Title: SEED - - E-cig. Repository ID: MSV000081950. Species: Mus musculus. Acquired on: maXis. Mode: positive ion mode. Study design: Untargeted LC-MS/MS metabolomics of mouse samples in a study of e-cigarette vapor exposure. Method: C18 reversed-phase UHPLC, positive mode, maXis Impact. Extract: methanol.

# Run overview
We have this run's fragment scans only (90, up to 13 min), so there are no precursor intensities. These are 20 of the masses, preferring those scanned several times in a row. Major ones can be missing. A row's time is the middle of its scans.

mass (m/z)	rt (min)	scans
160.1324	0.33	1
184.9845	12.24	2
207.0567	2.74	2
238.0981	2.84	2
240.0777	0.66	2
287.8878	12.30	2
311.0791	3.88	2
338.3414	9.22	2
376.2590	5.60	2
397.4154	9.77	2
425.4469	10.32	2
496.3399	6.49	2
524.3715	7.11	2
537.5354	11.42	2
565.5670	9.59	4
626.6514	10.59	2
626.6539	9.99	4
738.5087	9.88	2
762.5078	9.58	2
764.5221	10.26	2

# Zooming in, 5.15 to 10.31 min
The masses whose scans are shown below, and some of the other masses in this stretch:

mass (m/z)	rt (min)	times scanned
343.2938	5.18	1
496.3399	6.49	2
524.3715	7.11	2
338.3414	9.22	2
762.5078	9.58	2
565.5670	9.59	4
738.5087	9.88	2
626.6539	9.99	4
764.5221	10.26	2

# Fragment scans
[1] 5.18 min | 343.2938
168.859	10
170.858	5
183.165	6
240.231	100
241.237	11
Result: Ion formula C19H39N2O3+; adduct and structure open. Estimated probability 0.95.
Fragment ions: 240.231 C15H30NO+

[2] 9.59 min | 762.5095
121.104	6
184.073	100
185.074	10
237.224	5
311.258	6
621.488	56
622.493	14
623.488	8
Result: Ion formula C43H73NO8P+; adduct and structure open. Estimated probability 0.98. Likely class: Glycerophospholipids.
Fragment ions: 184.073 C5H15NO4P+ | 311.258 C19H35O3+ | 621.488 C41H65O4+

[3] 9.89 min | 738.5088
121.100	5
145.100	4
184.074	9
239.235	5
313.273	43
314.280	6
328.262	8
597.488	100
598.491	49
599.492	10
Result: Ion formula C41H73NO8P+; adduct and structure open. Estimated probability 1.00. Likely class: Glycerophospholipids.
Fragment ions: 121.100 C9H13+ | 145.100 C11H13+ | 239.235 C16H31O+ | 313.273 C19H37O3+ | 328.262 C22H34NO+ | 597.488 C39H65O4+

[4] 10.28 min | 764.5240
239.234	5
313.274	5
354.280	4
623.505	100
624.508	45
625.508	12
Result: [M+H]+ of PE 38:6, C43H74NO8P (rule-based lipid annotation).
Fragment ions: 313.274 C19H37O3+ | 354.280 C24H36NO+ | 623.505 C41H67O4+

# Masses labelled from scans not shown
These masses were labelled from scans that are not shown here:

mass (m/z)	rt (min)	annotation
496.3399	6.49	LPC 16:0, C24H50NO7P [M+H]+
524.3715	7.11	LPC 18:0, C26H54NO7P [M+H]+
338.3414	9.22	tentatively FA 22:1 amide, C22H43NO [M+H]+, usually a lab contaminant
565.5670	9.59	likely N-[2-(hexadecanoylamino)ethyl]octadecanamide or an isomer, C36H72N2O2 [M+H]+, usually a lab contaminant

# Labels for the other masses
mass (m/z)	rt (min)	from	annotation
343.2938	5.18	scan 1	C19H39N2O3+
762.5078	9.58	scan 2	C43H73NO8P+
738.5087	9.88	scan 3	C41H73NO8P+
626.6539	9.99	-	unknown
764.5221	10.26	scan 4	PE 38:6, C43H74NO8P [M+H]+